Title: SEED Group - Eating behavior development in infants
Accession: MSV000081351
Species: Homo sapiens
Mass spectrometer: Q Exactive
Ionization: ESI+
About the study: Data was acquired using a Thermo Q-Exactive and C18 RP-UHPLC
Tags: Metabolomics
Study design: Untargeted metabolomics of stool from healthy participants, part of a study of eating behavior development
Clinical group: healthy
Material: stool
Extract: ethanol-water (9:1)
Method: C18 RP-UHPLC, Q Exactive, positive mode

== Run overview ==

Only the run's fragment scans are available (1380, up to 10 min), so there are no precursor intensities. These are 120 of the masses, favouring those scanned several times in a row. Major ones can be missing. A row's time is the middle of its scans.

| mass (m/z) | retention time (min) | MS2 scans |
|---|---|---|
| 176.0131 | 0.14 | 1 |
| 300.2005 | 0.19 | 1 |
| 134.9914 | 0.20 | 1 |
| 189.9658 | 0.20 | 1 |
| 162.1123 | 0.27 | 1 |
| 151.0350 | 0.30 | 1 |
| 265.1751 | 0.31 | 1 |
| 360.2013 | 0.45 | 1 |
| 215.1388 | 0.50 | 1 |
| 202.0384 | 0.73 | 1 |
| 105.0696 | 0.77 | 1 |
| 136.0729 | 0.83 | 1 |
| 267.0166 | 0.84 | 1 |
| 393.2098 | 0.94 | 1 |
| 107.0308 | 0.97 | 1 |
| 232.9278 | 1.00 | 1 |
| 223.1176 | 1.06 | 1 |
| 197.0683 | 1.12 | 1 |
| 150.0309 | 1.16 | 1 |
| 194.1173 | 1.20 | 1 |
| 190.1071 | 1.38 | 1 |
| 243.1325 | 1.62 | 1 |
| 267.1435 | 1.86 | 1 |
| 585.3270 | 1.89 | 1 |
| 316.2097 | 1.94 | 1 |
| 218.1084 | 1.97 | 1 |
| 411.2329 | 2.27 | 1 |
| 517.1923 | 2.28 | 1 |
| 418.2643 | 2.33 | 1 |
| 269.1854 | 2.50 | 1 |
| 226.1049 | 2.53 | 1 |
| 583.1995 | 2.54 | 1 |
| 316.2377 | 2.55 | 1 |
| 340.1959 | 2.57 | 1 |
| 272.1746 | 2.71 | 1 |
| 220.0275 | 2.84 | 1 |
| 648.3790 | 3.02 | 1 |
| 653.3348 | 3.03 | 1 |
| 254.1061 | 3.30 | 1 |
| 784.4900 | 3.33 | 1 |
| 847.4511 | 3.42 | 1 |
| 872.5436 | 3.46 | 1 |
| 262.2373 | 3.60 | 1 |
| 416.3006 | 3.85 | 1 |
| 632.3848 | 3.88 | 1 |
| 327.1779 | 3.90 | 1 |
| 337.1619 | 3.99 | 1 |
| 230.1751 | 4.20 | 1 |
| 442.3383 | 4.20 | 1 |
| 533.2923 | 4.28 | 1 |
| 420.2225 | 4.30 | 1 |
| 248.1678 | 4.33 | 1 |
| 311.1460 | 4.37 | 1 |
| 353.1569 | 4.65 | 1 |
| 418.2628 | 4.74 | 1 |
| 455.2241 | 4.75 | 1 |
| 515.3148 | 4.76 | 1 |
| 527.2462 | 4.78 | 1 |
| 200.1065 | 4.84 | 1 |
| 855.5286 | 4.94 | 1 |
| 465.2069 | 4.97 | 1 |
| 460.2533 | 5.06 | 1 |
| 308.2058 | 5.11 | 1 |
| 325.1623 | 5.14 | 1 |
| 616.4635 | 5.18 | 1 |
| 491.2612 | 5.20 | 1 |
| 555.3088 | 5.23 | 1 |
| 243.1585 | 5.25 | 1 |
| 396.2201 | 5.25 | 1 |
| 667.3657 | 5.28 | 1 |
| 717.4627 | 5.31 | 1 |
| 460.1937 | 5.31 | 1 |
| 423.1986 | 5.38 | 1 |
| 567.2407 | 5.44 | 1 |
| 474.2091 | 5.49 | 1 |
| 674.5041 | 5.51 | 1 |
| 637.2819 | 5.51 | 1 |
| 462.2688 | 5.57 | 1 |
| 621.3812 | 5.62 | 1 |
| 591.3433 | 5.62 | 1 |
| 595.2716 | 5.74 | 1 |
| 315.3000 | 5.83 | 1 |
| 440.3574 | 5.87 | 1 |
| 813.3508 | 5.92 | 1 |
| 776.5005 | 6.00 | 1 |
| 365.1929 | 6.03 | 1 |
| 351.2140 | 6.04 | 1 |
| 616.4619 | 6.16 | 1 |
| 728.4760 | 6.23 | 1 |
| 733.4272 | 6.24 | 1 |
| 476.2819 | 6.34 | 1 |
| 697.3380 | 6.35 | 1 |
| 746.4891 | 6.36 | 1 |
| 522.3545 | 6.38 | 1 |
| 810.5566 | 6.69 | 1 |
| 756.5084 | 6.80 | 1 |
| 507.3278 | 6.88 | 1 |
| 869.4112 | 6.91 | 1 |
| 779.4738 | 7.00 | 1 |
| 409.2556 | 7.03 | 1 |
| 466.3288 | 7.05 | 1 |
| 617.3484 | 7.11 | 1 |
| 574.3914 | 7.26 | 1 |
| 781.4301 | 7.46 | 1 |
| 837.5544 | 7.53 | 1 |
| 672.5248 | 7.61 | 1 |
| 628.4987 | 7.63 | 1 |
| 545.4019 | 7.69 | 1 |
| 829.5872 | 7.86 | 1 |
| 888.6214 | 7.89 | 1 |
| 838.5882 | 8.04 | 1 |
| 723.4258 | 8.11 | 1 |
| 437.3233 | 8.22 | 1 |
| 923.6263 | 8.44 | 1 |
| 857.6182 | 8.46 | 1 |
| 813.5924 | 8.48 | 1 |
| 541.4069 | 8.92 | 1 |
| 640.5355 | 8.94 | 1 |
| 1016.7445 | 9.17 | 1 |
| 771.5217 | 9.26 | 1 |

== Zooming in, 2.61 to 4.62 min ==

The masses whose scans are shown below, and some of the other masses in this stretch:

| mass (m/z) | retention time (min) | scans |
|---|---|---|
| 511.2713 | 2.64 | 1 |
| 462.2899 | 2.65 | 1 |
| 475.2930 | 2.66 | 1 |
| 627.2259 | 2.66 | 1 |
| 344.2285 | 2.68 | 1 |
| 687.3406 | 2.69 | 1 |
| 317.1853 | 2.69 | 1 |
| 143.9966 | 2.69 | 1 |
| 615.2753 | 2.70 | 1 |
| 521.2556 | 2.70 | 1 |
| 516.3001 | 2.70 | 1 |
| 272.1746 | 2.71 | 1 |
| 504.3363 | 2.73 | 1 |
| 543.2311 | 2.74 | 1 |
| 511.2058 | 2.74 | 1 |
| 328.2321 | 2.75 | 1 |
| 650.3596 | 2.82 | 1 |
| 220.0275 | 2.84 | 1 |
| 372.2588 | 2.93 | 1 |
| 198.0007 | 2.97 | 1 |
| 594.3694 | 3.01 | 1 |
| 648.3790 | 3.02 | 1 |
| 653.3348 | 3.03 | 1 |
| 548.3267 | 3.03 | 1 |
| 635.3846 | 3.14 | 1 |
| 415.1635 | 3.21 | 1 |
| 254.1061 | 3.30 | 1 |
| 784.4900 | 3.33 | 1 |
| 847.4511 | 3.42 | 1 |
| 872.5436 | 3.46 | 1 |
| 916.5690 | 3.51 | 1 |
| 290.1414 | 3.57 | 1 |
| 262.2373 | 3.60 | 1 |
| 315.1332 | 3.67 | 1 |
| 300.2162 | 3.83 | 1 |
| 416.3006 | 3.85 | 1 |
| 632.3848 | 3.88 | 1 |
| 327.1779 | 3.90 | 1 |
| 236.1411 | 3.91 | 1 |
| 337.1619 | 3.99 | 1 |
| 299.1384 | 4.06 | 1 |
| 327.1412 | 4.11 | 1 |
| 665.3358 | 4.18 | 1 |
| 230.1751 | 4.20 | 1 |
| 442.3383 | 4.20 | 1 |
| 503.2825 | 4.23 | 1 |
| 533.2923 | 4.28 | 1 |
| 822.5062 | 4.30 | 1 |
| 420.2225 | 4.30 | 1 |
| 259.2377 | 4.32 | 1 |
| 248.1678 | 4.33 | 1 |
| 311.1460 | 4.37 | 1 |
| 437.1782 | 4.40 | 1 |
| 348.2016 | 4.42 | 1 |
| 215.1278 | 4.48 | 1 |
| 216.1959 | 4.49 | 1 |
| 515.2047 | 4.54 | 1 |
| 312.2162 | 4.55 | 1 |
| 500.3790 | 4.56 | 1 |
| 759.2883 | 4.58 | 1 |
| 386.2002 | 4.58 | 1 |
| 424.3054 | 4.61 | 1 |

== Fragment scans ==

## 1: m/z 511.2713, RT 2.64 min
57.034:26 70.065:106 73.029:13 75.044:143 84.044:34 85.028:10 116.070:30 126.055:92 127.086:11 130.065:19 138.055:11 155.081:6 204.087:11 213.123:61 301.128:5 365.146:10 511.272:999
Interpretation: Fragments with one fitting formula: 138.055 C7H8NO2+, 130.065 C9H8N+, 127.086 C6H11N2O+, 126.055 C6H8NO2+, 116.070 C5H10NO2+, 85.028 C4H5O2+, 84.044 C4H6NO+, 75.044 C3H7O2+, 73.029 C3H5O2+, 70.065 C4H8N+, 57.034 C3H5O+. Candidate ion formulas, none certain: C19H39N6O10+ 0.24.

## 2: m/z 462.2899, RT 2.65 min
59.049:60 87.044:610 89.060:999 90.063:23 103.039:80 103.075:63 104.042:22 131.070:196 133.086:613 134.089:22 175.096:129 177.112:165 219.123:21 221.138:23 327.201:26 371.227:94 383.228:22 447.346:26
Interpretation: [M+NH4]+ of C19H40O11; a weak lead is OCCOCCOCCOCCOCCOCCOCCOCCOCCOCO or something close to it.
Peak assignments: 59.049: C3H7O+ | 87.044: C4H7O2+ | 89.060: C4H9O2+ | 103.039: C4H7O3+ | 103.075: C5H11O2+ | 131.070: C6H11O3+ | 175.096: C8H15O4+ | 177.112: C8H17O4+ | 371.227: C16H35O9+ (C3H9NO2 lost)

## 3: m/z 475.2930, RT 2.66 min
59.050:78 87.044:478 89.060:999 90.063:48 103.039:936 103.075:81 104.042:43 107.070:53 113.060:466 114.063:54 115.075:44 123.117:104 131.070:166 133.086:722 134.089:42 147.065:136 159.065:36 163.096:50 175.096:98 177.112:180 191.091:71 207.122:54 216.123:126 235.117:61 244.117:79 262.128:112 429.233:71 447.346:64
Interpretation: Fragments with one fitting formula: 131.070 C6H11O3+, 123.117 C9H15+, 113.060 C6H9O2+, 107.070 C4H11O3+, 103.075 C5H11O2+, 103.039 C4H7O3+, 89.060 C4H9O2+, 87.044 C4H7O2+, 59.050 C3H7O+.

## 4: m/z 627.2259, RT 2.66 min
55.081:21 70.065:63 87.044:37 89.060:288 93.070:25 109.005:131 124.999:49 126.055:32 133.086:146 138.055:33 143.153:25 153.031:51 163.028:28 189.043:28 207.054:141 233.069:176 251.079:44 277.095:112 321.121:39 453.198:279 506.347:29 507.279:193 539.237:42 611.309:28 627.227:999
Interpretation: Fragments with one fitting formula: 138.055 C7H8NO2+, 93.070 C7H9+, 89.060 C4H9O2+, 87.044 C4H7O2+, 70.065 C4H8N+.

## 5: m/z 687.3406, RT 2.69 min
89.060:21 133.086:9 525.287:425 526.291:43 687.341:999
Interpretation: C28H56NaO17+; most likely C28H56O17 as [M+Na]+. No structure assigned.
Peak assignments: 89.060: C4H9O2+ | 525.287: C22H46NaO12+ (C6H10O5 lost) | 687.341: C28H56NaO17+ precursor
Candidates for C28H56O17 [M+Na]+, with the chance of each: OCCOCCOCCOCCOCCOCCOCCOCCOCCOCCOCCOC1OC(CO)C(O)C(O)C1O (in silico) 18% | other 82%

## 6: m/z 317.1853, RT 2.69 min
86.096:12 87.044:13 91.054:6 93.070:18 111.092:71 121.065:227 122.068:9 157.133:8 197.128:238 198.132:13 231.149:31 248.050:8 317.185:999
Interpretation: Best ion formula, uncertain: C18H25N2O3+.
Peak assignments: 86.096: C5H12N+ | 87.044: C4H7O2+ | 93.070: C7H9+ | 111.092: C6H11N2+ | 121.065: C8H9O+ (C10H16N2O2 lost) | 197.128: C10H17N2O2+ (C8H8O lost) | 231.149: C14H19N2O+ (C4H6O2 lost) | 317.185: C18H25N2O3+ precursor

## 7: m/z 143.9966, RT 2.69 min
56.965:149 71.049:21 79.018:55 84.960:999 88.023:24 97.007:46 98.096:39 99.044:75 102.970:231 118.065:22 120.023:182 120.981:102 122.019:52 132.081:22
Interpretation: Reads as inorganic or metal-containing ion.

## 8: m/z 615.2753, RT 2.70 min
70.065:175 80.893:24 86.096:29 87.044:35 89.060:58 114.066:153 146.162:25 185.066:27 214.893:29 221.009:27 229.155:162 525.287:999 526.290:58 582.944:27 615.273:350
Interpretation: Fragments with one fitting formula: 114.066 C4H8N3O+, 89.060 C4H9O2+, 70.065 C4H8N+.

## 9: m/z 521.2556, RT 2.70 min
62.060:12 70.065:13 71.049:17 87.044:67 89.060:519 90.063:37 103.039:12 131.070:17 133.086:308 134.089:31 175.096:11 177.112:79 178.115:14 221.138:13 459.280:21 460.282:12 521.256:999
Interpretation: C22H42NaO12+; most likely C22H42O12 as [M+Na]+. No structure assigned. Another ion of the same compound would help confirm this.
Peak assignments: 87.044: C4H7O2+ | 89.060: C4H9O2+ | 177.112: C8H17O4+ | 521.256: C22H42NaO12+ precursor

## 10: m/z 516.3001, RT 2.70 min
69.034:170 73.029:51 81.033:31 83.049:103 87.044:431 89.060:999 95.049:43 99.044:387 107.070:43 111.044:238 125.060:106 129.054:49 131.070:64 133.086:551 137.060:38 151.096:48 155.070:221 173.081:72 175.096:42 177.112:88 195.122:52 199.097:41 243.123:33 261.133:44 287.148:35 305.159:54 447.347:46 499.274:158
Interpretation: Appears at about the same time as scan 9, and together they fit one molecule, C22H42O12, as [M+Na]+ there and [M+NH4]+ here. So this ion is probably C22H46NO12+.
Peak assignments: 69.034: C4H5O+ | 73.029: C3H5O2+ | 83.049: C5H7O+ | 87.044: C4H7O2+ | 89.060: C4H9O2+ | 95.049: C6H7O+ | 99.044: C5H7O2+ | 107.070: C4H11O3+ | 111.044: C6H7O2+ | 125.060: C7H9O2+ | 129.054: C6H9O3+ | 131.070: C6H11O3+ | 151.096: C6H15O4+ | 155.070: C8H11O3+ | 173.081: C8H13O4+ | 175.096: C8H15O4+ | 177.112: C8H17O4+ | 195.122: C8H19O5+ | 199.097: C10H15O4+ | 261.133: C12H21O6+ | 499.274: C22H43O12+ (NH3 lost)
Candidates for C22H42O12 [M+NH4]+, with the chance of each: OCCOCCOCCOCCOC1COC2C(OCCOCCOCCOCCO)COC12 28% | O=C(CCCCC(=O)OCCOCCOCCOCCO)OCCOCCOCCOCCO 6% | OCCOCCOCCOCCOCCOC1COC2C(OCCOCCOCCO)COC12 (in silico) 3% | other 63%

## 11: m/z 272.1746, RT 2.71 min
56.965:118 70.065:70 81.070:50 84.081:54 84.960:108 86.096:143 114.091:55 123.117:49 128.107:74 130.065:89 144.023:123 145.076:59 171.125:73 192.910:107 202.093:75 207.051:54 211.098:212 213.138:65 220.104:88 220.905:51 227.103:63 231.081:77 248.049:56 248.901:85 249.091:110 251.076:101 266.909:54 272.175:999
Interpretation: Fragments with one fitting formula: 145.076 C9H9N2+, 130.065 C9H8N+, 128.107 C7H14NO+, 123.117 C9H15+, 114.091 C6H12NO+, 86.096 C5H12N+, 84.081 C5H10N+, 81.070 C6H9+, 70.065 C4H8N+.

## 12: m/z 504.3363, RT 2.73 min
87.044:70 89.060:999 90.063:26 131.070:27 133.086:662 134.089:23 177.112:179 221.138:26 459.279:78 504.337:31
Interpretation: Tentatively CCOCCOCCOCCOCCOCCOCCOCCOCCOCCOCCO (C22H46O11, [M+NH4]+). Class: Organooxygen compounds.
Peak assignments: 87.044: C4H7O2+ | 89.060: C4H9O2+ | 177.112: C8H17O4+ | 459.279: C20H43O11+ (C2H7N lost) | 504.337: C22H50NO11+ precursor
Candidates for C22H46O11 [M+NH4]+, with the chance of each: CCOCCOCCOCCOCCOCCOCCOCCOCCOCCOCCO 64% | OCCOCCOCCOCCOCCCCOCCOCCOCCOCCOCCO 3% | other 33%

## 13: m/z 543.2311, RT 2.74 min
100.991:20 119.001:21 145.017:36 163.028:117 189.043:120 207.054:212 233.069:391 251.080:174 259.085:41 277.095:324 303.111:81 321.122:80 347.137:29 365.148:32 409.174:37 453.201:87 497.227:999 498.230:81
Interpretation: Best ion formula, uncertain: C26H36N2NaO9+. Another ion of the same compound would help confirm this.
Peak assignments: 233.069: C13H10N2NaO+ | 251.080: C13H12N2NaO2+ | 259.085: C15H12N2NaO+ | 277.095: C15H14N2NaO2+ | 303.111: C17H16N2NaO2+ | 321.122: C17H18N2NaO3+ | 497.227: C25H34N2NaO7+ (CH2O2 lost)

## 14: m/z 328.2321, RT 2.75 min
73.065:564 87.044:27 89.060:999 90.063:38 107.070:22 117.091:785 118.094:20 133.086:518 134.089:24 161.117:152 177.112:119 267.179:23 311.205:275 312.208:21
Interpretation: [M+NH4]+ of C14H30O7, probably CCOCCOCCOCCOCCOCCOCCO. Class: Organooxygen compounds.
Peak assignments: 73.065: C4H9O+ (piece *CCOCC) | 89.060: C4H9O2+ | 117.091: C6H13O2+ (piece *CCOCCOCC) | 161.117: C8H17O3+ (piece *CCOCCOCCOCC) | 177.112: C8H17O4+ | 311.205: C14H31O7+ (NH3 lost)
Candidates for C14H30O7 [M+NH4]+, with the chance of each: CCOCCOCCOCCOCCOCCOCCO 72% | other 28%

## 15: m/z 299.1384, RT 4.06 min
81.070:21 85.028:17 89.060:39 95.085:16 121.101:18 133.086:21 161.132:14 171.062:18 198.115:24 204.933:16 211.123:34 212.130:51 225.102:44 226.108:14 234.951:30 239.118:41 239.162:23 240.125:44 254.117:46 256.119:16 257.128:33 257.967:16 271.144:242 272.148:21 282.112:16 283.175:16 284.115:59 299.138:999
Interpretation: Best ion formula, uncertain: C17H19N2O3+.
Peak assignments: 81.070: C6H9+ | 85.028: C4H5O2+ | 95.085: C7H11+ | 121.101: C9H13+ (C8H6N2O3 lost) | 211.123: C14H15N2+ (C3H4O3 lost) | 212.130: C14H16N2+• | 225.102: C14H13N2O+ (C3H6O2 lost) | 239.118: C15H15N2O+ (C2H4O2 lost) | 240.125: C15H16N2O+• | 254.117: C16H16NO2+ (CH3NO lost) | 257.128: C15H17N2O2+ (C2H2O lost) | 271.144: C16H19N2O2+ (CO lost) | 282.112: C17H16NO3+ (NH3 lost) | 284.115: C16H16N2O3+• | 299.138: C17H19N2O3+ precursor

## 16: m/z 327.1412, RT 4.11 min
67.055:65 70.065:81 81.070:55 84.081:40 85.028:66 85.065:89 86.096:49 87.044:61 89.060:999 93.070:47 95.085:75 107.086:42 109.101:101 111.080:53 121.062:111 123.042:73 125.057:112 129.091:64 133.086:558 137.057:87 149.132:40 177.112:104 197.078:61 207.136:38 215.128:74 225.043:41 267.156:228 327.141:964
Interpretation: Composition C14H24NaO7+; not identified further. Another ion of the same compound would help confirm this.
Peak assignments: 67.055: C5H7+ | 81.070: C6H9+ | 85.028: C4H5O2+ | 85.065: C5H9O+ | 87.044: C4H7O2+ | 89.060: C4H9O2+ | 93.070: C7H9+ | 95.085: C7H11+ | 107.086: C8H11+ | 109.101: C8H13+ | 111.080: C7H11O+ | 121.062: C6H10NaO+ | 123.042: C5H8NaO2+ | 125.057: C5H10NaO2+ | 129.091: C7H13O2+ (C7H11NaO5 lost) | 137.057: C6H10NaO2+ (C8H14O5 lost) | 177.112: C8H17O4+ (C6H7NaO3 lost) | 197.078: C8H14NaO4+ (C6H10O3 lost) | 215.128: C11H19O4+ (C3H5NaO3 lost) | 327.141: C14H24NaO7+ precursor

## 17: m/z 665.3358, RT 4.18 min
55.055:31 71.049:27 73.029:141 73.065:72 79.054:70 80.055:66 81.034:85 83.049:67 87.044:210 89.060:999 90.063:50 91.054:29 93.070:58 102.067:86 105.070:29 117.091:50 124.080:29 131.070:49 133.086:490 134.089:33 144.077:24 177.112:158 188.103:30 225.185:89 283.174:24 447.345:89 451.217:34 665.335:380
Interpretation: C29H54NaO15+; most likely C29H54O15 as [M+Na]+. No structure assigned. Another ion of the same compound would help confirm this.
Peak assignments: 73.029: C3H5O2+ | 73.065: C4H9O+ | 79.054: C6H7+ | 81.034: C5H5O+ | 83.049: C5H7O+ | 87.044: C4H7O2+ | 89.060: C4H9O2+ | 93.070: C7H9+ | 117.091: C6H13O2+ | 131.070: C6H11O3+ | 177.112: C8H17O4+ | 225.185: C14H25O2+ | 665.335: C29H54NaO15+ precursor

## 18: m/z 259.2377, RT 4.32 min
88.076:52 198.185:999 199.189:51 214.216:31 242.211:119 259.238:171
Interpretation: C14H31N2O2+; most likely C14H30N2O2 as [M+H]+. No structure assigned.
Peak assignments: 88.076: C4H10NO+ (C10H21NO lost) | 198.185: C12H24NO+ (C2H7NO lost) | 242.211: C14H28NO2+ (NH3 lost) | 259.238: C14H31N2O2+ precursor
Candidates for C14H30N2O2 [M+H]+, with the chance of each: N-[2-(2-hydroxyethylamino)ethyl]decanamide, CCCCCCCCCC(=O)NCCNCCO 15% | other 85%

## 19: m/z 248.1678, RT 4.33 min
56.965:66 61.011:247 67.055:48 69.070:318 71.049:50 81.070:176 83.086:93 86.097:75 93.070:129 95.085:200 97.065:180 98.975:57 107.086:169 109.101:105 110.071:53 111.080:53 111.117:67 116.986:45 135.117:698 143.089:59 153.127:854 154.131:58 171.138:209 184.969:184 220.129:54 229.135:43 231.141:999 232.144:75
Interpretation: Composition C12H26NO2S+; not identified further.
Peak assignments: 61.011: C2H5S+ (C10H21NO2 lost) | 67.055: C5H7+ | 69.070: C5H9+ (C7H17NO2S lost) | 71.049: C4H7O+ (C8H19NOS lost) | 81.070: C6H9+ | 83.086: C6H11+ (C6H15NO2S lost) | 86.097: C5H12N+ (C7H14O2S lost) | 93.070: C7H9+ | 95.085: C7H11+ | 97.065: C6H9O+ | 107.086: C8H11+ | 109.101: C8H13+ | 111.080: C7H11O+ | 111.117: C8H15+ (C4H11NO2S lost) | 135.117: C10H15+ | 143.089: C8H15S+ (C4H11NO2 lost) | 153.127: C10H17O+ | 171.138: C10H19O2+ (C2H7NS lost) | 231.141: C12H23O2S+ (NH3 lost)

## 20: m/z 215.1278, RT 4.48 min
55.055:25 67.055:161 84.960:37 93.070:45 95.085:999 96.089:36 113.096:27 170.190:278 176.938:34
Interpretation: C11H19O4+; most likely C11H18O4 as [M+H]+. No structure assigned.
Peak assignments: 67.055: C5H7+ (C6H12O4 lost) | 93.070: C7H9+ (C4H10O4 lost) | 95.085: C7H11+ (C4H8O4 lost)

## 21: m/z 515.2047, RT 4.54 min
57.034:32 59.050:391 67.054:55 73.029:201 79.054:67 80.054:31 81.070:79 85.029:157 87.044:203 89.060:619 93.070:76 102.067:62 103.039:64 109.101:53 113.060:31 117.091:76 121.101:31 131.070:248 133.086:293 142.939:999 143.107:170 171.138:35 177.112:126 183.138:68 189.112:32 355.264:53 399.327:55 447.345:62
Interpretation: Fragments with one fitting formula: 143.107 C8H15O2+, 131.070 C6H11O3+, 117.091 C6H13O2+, 109.101 C8H13+, 103.039 C4H7O3+, 93.070 C7H9+, 89.060 C4H9O2+, 87.044 C4H7O2+, 85.029 C4H5O2+, 81.070 C6H9+, 79.054 C6H7+, 73.029 C3H5O2+, 67.054 C5H7+, 59.050 C3H7O+.

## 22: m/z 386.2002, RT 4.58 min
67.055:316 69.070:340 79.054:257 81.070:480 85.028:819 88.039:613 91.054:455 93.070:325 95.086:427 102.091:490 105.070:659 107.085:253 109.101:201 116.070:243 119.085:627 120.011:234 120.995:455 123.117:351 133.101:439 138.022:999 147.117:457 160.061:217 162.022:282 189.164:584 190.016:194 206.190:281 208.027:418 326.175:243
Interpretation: Candidate ion formulas, none certain: C19H32NO5S+ 0.57. If right, neutral C19H31NO5S, [M+H]+. Under C19H32NO5S+: assigned product ions: 208.027 C6H10NO5S+, 206.190 C14H24N+, 190.016 C6H8NO4S+, 189.164 C14H21+, 162.022 C5H8NO3S+, 160.061 C6H10NO4+, 147.117 C11H15+, 138.022 C3H8NO3S+, 123.117 C9H15+, 120.995 C3H5O3S+, 120.011 C3H6NO2S+, 119.085 C9H11+, 116.070 C5H10NO2+, 109.101 C8H13+, 107.085 C8H11+, 105.070 C8H9+, 102.091 C5H12NO+, 95.086 C7H11+, 93.070 C7H9+, 91.054 C7H7+, 88.039 C3H6NO2+, 85.028 C4H5O2+, 81.070 C6H9+, 79.054 C6H7+, 69.070 C5H9+, 67.055 C5H7+.

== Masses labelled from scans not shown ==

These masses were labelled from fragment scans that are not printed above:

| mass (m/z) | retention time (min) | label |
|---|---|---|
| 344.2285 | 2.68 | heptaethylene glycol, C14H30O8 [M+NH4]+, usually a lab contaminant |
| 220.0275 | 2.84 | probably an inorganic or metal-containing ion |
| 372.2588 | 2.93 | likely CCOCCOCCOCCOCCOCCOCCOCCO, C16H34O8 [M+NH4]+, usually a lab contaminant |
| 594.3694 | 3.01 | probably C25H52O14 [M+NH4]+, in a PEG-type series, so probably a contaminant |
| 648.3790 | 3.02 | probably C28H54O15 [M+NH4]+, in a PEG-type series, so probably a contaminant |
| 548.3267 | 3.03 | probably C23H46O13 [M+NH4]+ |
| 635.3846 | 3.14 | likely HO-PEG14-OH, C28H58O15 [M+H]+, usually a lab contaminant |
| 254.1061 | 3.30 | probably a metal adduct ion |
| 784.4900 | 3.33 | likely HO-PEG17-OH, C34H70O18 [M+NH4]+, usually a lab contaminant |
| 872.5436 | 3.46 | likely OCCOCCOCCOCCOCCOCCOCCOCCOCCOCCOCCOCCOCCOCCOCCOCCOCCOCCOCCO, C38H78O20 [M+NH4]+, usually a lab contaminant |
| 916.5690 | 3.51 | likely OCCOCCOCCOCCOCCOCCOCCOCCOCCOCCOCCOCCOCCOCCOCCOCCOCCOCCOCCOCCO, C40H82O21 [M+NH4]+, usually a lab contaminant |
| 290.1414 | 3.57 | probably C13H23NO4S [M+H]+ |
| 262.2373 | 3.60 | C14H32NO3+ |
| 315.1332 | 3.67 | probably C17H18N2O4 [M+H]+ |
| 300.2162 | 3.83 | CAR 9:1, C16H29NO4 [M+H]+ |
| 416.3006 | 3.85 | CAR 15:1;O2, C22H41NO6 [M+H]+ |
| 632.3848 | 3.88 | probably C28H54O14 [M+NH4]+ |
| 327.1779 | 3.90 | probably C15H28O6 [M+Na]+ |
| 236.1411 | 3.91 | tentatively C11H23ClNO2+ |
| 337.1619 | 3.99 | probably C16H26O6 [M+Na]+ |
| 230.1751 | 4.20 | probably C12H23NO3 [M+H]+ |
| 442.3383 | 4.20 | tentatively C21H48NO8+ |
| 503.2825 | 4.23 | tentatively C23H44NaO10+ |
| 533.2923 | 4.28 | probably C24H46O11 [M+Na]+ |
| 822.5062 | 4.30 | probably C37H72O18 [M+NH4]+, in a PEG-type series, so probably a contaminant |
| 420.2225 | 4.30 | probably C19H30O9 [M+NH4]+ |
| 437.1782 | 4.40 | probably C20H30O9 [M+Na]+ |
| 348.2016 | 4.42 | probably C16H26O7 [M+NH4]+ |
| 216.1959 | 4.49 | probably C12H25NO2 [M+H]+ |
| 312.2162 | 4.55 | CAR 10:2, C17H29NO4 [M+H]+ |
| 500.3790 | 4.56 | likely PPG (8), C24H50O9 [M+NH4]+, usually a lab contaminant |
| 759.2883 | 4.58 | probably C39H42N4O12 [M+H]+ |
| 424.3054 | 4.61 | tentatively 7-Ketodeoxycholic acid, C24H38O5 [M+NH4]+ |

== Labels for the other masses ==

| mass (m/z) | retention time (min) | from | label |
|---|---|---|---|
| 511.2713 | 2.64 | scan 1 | unknown |
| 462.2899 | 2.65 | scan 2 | tentatively OCCOCCOCCOCCOCCOCCOCCOCCOCCOCO or an isomer, C19H40O11 [M+NH4]+, usually a lab contaminant |
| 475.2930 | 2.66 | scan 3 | unknown |
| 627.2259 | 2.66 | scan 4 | unknown |
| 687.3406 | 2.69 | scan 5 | probably C28H56O17 [M+Na]+ |
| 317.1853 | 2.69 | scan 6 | tentatively C18H25N2O3+ |
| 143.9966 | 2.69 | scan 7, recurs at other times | probably an inorganic or metal-containing ion (perhaps background, or a peak's tail) |
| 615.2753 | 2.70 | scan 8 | unknown |
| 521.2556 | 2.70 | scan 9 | probably C22H42O12 [M+Na]+, in a PEG-type series, so probably a contaminant |
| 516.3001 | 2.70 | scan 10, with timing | probably [M+NH4]+ of the molecule that gives 521.2556 (C22H42O12), in a PEG-type series, so probably a contaminant |
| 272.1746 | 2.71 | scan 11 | unknown |
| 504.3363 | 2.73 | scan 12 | tentatively CCOCCOCCOCCOCCOCCOCCOCCOCCOCCOCCO, C22H46O11 [M+NH4]+, usually a lab contaminant |
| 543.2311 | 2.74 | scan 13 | tentatively C26H36N2NaO9+ |
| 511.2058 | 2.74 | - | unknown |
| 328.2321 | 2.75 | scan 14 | likely CCOCCOCCOCCOCCOCCOCCO, C14H30O7 [M+NH4]+, usually a lab contaminant |
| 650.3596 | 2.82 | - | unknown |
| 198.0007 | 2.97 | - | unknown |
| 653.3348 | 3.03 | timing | probably [M+Na]+ of the molecule that gives 648.3790 (C28H54O15), in a PEG-type series, so probably a contaminant |
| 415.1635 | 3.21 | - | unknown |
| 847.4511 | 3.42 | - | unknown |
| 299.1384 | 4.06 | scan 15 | tentatively C17H19N2O3+ |
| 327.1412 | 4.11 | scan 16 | probably C14H24NaO7+ |
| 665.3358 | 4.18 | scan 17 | probably C29H54O15 [M+Na]+ |
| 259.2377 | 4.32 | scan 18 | probably C14H30N2O2 [M+H]+ |
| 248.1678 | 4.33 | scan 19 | C12H26NO2S+ |
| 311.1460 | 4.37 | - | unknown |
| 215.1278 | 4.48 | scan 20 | probably C11H18O4 [M+H]+ |
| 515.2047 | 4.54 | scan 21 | unknown |
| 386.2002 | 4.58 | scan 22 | unknown |

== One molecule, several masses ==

- At 2.70 min, 2 masses probably come from one molecule, C22H42O12, in a PEG-type series, so probably a contaminant: 521.2556 [M+Na]+ and 516.3001 [M+NH4]+.
- At 3.02 min, 2 masses probably come from one molecule, C28H54O15, in a PEG-type series, so probably a contaminant: 648.3790 [M+NH4]+ and 653.3348 [M+Na]+.